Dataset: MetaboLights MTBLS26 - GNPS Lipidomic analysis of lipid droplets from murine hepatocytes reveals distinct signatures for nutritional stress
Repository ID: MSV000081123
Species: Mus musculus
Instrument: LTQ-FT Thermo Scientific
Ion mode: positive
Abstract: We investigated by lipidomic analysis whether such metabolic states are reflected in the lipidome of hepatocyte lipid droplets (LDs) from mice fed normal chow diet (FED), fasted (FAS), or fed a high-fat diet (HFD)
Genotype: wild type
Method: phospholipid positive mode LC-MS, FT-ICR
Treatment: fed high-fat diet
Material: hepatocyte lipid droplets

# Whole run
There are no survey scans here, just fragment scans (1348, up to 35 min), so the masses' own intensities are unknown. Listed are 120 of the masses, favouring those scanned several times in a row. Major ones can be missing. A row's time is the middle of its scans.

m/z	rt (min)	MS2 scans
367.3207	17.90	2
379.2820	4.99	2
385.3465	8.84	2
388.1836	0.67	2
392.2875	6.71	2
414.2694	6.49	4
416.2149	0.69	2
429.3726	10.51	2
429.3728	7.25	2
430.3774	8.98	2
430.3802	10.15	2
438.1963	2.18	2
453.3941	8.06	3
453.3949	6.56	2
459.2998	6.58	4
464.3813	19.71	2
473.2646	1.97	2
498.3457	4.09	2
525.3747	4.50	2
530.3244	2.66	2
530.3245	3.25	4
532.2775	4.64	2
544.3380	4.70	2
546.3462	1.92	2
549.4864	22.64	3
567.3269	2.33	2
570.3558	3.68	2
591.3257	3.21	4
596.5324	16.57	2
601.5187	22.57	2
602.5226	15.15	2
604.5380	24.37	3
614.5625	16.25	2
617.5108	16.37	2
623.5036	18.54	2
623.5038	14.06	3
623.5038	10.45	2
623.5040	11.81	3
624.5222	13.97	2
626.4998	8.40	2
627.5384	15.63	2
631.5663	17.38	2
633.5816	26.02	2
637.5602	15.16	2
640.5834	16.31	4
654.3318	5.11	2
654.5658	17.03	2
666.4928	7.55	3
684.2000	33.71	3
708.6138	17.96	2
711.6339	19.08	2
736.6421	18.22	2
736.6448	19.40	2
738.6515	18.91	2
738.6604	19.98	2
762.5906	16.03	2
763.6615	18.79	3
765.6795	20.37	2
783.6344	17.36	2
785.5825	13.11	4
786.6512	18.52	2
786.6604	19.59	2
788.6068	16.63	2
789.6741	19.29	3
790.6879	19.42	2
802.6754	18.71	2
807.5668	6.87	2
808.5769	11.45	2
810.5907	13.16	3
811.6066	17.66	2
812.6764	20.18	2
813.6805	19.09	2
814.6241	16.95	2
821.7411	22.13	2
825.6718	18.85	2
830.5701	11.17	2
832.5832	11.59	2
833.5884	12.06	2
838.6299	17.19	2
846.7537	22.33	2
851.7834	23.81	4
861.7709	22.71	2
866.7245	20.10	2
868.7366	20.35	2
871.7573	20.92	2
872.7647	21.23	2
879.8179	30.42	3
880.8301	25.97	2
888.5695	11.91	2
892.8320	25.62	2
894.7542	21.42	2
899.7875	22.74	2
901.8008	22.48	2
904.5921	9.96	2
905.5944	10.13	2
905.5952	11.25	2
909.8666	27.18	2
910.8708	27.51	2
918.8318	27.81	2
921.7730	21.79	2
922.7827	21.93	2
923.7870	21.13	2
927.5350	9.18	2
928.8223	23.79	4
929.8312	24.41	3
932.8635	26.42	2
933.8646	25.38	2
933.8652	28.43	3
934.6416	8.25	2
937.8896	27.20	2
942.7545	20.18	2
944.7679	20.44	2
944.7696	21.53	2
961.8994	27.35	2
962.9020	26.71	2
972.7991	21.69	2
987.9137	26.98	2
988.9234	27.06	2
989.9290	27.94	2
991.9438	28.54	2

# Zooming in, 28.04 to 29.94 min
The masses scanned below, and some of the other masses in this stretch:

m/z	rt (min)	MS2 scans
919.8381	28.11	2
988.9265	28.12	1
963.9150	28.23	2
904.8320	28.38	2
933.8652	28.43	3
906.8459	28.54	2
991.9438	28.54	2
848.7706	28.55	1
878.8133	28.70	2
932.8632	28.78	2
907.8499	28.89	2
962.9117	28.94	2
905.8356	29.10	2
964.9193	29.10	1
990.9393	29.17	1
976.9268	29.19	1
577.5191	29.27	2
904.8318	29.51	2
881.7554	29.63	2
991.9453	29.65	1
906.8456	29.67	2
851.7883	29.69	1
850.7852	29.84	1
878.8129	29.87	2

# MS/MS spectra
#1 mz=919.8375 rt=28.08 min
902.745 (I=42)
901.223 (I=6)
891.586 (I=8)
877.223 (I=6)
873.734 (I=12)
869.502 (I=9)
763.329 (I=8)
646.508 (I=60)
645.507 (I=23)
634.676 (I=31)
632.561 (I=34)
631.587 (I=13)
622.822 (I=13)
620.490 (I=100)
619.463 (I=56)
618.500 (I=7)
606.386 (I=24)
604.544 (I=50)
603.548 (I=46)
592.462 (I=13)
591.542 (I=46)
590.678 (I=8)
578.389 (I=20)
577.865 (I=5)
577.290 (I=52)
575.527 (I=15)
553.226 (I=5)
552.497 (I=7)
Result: Tentative composition C57H111N2O6+. Another ion of the same compound would help confirm this. Some main peaks are unassigned, so the spectrum may be mixed.

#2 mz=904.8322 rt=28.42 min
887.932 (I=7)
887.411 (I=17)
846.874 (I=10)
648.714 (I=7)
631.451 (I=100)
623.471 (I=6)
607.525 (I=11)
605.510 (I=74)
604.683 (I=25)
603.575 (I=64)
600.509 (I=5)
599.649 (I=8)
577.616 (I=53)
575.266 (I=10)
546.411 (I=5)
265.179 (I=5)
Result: Tentative composition C57H110NO6+. This scan alone may not settle the call. Confidence 0.73.
Fragment ions: 265.179 C16H25O3+; 599.649 C43H83+; 603.575 C40H75O3+; 605.510 C38H69O5+; 607.525 C38H71O5+

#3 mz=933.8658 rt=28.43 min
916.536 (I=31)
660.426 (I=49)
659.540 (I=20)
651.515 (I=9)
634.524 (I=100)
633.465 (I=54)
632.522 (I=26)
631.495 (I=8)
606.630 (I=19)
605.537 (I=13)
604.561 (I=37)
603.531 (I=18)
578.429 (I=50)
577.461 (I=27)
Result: Tentative composition C59H114NO6+. What was isolated is the M+1 isotope of that ion.

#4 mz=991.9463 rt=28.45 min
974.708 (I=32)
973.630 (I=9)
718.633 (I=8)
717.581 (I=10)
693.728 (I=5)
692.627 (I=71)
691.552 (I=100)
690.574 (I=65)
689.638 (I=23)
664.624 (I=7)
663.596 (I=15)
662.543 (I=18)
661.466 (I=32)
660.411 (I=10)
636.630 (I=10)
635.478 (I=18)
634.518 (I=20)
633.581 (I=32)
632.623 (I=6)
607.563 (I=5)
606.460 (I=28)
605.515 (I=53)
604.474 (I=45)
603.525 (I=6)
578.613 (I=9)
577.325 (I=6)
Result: Tentative composition C63H124NO6+. What was isolated is the M+1 isotope of that ion.

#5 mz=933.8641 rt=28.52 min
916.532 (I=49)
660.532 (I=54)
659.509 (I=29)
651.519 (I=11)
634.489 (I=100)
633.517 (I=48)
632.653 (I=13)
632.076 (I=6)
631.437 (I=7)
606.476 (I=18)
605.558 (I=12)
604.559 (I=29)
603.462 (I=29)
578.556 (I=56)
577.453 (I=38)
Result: Tentative composition C59H114NO6+. What was isolated is the M+1 isotope of that ion.

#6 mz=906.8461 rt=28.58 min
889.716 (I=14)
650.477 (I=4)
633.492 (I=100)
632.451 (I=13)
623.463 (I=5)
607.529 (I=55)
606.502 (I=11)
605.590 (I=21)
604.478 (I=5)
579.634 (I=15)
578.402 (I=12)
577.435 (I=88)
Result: Tentative composition C57H112NO6+. This scan alone may not settle the call. Some main peaks are unassigned, so the spectrum may be mixed.

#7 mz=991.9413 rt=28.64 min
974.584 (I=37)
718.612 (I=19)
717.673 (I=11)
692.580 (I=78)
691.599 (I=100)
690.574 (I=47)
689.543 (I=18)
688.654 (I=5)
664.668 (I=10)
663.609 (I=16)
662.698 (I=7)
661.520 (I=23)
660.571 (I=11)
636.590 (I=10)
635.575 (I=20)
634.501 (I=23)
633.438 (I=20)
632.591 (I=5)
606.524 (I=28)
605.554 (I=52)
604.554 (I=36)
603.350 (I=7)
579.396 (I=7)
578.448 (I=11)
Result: Tentative composition C63H124NO6+. What was isolated is the M+1 isotope of that ion.

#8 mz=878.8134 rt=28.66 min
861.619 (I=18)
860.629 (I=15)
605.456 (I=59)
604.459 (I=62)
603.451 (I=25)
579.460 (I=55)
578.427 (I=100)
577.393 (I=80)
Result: Tentative composition C55H108NO6+. This scan alone may not settle the call. Some main peaks are unassigned, so the spectrum may be mixed.

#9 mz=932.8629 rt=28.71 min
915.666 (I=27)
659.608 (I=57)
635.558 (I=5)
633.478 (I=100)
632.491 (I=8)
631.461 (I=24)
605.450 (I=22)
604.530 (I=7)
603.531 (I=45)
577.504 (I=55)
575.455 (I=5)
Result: Ion formula C59H114NO6+; adduct and structure open. Some main peaks are unassigned, so the spectrum may be mixed.

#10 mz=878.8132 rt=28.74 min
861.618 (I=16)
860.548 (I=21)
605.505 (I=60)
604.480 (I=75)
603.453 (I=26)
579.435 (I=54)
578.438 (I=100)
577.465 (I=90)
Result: Tentative composition C55H108NO6+. This scan alone may not settle the call. Some main peaks are unassigned, so the spectrum may be mixed.

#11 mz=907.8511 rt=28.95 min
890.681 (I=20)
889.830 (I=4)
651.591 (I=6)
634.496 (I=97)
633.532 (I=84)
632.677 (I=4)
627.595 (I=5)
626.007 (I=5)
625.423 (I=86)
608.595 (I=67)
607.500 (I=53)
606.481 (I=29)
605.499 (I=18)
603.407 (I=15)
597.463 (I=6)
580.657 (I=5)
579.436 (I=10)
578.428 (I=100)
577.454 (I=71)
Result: Tentative composition C57H112NO6+. What was isolated is the M+1 isotope of that ion.

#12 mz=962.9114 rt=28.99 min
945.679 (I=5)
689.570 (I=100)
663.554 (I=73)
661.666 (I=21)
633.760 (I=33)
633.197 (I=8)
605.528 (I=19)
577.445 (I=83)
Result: Tentative composition C61H120NO6+. Some main peaks are unassigned, so the spectrum may be mixed.

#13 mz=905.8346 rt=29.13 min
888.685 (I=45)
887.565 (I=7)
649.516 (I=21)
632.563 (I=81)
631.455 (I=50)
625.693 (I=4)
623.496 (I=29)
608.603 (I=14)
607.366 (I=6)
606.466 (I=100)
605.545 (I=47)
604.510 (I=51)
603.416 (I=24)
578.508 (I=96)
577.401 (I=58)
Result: Tentative composition C57H110NO6+. What was isolated is the M+1 isotope of that ion.

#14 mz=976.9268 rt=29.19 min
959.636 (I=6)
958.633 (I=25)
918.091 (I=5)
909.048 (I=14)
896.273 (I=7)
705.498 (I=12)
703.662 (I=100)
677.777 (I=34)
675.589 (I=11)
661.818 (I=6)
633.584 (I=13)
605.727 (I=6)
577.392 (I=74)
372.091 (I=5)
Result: Tentative composition C62H122NO6+.

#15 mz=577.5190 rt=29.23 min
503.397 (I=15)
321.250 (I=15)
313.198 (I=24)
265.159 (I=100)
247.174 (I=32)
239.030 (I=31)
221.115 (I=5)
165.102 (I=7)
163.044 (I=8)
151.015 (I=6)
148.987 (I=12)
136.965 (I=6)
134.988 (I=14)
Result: Tentative composition C37H69O4+.

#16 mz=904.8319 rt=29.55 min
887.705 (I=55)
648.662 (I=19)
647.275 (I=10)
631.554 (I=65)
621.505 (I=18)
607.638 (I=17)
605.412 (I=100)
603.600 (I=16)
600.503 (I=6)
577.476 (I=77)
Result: Tentative composition C57H110NO6+. This scan alone may not settle the call. Confidence 0.90.
Fragment ions: 607.638 C41H83O2+; 621.505 C38H69O6+; 648.662 C43H86NO2+

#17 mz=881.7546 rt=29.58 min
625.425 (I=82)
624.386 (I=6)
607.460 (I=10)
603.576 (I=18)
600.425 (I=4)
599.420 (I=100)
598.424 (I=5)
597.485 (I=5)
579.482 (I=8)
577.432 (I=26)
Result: Tentative composition C55H102NaO6+. Another ion of the same compound would help confirm this. Some main peaks are unassigned, so the spectrum may be mixed.

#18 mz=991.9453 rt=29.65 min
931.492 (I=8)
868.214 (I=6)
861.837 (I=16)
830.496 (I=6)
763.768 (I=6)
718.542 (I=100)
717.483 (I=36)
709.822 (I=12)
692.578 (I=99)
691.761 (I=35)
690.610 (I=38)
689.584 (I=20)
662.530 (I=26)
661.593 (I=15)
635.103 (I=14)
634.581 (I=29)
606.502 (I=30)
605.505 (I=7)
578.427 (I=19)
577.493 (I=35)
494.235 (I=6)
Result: Tentative composition C63H124NO6+. What was isolated is the M+1 isotope of that ion.

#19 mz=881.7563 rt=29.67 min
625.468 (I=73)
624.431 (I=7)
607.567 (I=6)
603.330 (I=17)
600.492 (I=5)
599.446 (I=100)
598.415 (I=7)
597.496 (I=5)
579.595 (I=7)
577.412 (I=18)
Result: Ion formula C55H102NaO6+; adduct and structure open. Another ion of the same compound would help confirm this. Some main peaks are unassigned, so the spectrum may be mixed.

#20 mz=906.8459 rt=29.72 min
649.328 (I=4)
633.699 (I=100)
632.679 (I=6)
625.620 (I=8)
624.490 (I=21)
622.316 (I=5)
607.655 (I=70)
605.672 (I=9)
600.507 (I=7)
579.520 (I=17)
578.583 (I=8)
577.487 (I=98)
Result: Tentative composition C57H112NO6+. This scan alone may not settle the call.

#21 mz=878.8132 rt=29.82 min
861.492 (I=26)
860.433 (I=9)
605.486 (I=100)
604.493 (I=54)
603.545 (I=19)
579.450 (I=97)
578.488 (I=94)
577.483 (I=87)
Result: Tentative composition C55H108NO6+. This scan alone may not settle the call. Some main peaks are unassigned, so the spectrum may be mixed.

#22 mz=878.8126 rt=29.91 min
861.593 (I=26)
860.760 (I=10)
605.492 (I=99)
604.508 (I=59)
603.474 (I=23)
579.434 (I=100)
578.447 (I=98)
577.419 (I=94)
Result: Tentative composition C55H108NO6+. This scan alone may not settle the call. Some main peaks are unassigned, so the spectrum may be mixed.

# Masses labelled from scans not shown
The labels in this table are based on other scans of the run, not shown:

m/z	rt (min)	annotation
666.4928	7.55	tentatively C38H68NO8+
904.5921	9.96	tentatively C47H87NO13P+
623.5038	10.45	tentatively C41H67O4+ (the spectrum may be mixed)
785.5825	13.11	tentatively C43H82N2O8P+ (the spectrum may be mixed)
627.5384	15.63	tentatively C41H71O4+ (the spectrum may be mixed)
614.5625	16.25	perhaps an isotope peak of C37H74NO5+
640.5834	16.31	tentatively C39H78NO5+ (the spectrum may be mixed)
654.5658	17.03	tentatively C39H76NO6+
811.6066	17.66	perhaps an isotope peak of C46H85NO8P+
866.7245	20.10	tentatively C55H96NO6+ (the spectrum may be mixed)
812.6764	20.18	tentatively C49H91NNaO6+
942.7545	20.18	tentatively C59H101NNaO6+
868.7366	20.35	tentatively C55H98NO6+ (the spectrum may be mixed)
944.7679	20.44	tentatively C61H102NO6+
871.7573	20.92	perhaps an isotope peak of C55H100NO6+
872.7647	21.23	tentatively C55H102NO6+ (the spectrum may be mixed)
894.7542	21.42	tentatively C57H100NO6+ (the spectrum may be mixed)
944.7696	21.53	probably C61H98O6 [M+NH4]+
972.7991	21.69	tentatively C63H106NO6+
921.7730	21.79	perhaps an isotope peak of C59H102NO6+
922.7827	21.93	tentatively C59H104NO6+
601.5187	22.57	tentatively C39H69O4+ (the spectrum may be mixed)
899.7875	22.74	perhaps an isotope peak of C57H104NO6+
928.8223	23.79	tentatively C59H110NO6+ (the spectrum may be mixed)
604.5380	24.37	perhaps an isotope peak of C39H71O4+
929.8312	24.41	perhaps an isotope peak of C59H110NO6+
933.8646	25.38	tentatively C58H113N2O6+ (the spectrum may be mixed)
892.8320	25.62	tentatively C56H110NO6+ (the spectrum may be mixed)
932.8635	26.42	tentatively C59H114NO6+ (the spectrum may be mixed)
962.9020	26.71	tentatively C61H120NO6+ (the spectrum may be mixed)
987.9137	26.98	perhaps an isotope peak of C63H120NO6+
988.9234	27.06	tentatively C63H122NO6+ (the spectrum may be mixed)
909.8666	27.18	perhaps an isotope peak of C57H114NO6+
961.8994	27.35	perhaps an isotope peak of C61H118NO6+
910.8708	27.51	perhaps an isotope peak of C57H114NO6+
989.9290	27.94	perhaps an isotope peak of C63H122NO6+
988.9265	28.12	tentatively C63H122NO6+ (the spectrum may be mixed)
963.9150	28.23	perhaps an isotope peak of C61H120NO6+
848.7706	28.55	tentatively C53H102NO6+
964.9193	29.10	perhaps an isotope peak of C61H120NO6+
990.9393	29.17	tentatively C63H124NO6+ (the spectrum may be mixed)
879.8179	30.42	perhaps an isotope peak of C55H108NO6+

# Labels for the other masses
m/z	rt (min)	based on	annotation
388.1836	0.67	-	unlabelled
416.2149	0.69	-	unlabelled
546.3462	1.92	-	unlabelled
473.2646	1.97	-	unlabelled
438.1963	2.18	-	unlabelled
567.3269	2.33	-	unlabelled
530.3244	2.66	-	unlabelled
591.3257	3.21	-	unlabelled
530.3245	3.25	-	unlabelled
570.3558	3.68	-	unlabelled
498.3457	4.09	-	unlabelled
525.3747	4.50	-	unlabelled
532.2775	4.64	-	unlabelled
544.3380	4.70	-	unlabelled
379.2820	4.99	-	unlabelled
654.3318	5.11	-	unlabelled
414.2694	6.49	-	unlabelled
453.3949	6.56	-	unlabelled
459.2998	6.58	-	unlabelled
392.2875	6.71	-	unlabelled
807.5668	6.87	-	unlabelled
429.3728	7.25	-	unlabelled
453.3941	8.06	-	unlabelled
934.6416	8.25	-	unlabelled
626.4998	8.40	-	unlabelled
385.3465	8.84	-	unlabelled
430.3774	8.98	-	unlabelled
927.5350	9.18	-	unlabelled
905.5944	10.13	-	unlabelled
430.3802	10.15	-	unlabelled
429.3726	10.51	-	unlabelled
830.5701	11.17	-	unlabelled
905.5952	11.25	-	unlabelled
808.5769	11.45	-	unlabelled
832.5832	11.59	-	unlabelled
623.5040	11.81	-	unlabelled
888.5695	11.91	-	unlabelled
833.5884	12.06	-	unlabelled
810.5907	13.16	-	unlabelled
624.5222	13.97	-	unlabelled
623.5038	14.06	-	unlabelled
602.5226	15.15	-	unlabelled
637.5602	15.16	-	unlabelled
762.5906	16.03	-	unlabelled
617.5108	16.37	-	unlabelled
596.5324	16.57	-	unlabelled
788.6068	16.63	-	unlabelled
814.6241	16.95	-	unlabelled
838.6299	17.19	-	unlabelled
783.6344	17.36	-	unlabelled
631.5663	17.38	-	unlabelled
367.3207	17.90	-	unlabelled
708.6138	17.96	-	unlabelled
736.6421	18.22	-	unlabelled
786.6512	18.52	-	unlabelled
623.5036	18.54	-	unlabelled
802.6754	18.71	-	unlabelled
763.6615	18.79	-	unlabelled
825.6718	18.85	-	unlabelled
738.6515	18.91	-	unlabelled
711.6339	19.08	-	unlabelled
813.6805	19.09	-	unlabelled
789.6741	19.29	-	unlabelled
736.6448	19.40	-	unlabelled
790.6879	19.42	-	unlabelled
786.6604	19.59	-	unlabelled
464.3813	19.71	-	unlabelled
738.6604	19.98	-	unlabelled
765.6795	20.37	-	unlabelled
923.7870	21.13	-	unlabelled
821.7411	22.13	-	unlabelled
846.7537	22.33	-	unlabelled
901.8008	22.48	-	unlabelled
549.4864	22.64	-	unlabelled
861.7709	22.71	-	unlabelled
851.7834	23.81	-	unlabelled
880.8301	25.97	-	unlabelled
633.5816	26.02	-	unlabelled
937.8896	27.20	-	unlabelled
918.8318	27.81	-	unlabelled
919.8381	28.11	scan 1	tentatively C57H111N2O6+ (the spectrum may be mixed)
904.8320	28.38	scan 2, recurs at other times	tentatively C57H110NO6+ (perhaps background, or a peak's tail)
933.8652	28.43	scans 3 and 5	perhaps an isotope peak of C59H114NO6+
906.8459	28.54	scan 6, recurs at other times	tentatively C57H112NO6+ (the spectrum may be mixed) (perhaps background, or a peak's tail)
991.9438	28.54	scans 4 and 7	perhaps an isotope peak of C63H124NO6+
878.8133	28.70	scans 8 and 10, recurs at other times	tentatively C55H108NO6+ (the spectrum may be mixed) (perhaps background, or a peak's tail)
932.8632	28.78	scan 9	probably C59H114NO6+ (the spectrum may be mixed)
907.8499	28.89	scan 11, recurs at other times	perhaps an isotope peak of C57H112NO6+ (perhaps background, or a peak's tail)
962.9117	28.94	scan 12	tentatively C61H120NO6+ (the spectrum may be mixed)
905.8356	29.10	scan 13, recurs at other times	perhaps an isotope peak of C57H110NO6+ (perhaps background, or a peak's tail)
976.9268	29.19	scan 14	tentatively C62H122NO6+
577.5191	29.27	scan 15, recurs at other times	tentatively C37H69O4+ (perhaps background, or a peak's tail)
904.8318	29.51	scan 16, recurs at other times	tentatively C57H110NO6+ (perhaps background, or a peak's tail)
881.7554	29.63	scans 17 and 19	tentatively C55H102NaO6+ (the spectrum may be mixed)
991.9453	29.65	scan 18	perhaps an isotope peak of C63H124NO6+
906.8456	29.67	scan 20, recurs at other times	tentatively C57H112NO6+ (perhaps background, or a peak's tail)
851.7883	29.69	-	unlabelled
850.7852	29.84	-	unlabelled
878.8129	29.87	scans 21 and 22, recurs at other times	tentatively C55H108NO6+ (the spectrum may be mixed) (perhaps background, or a peak's tail)
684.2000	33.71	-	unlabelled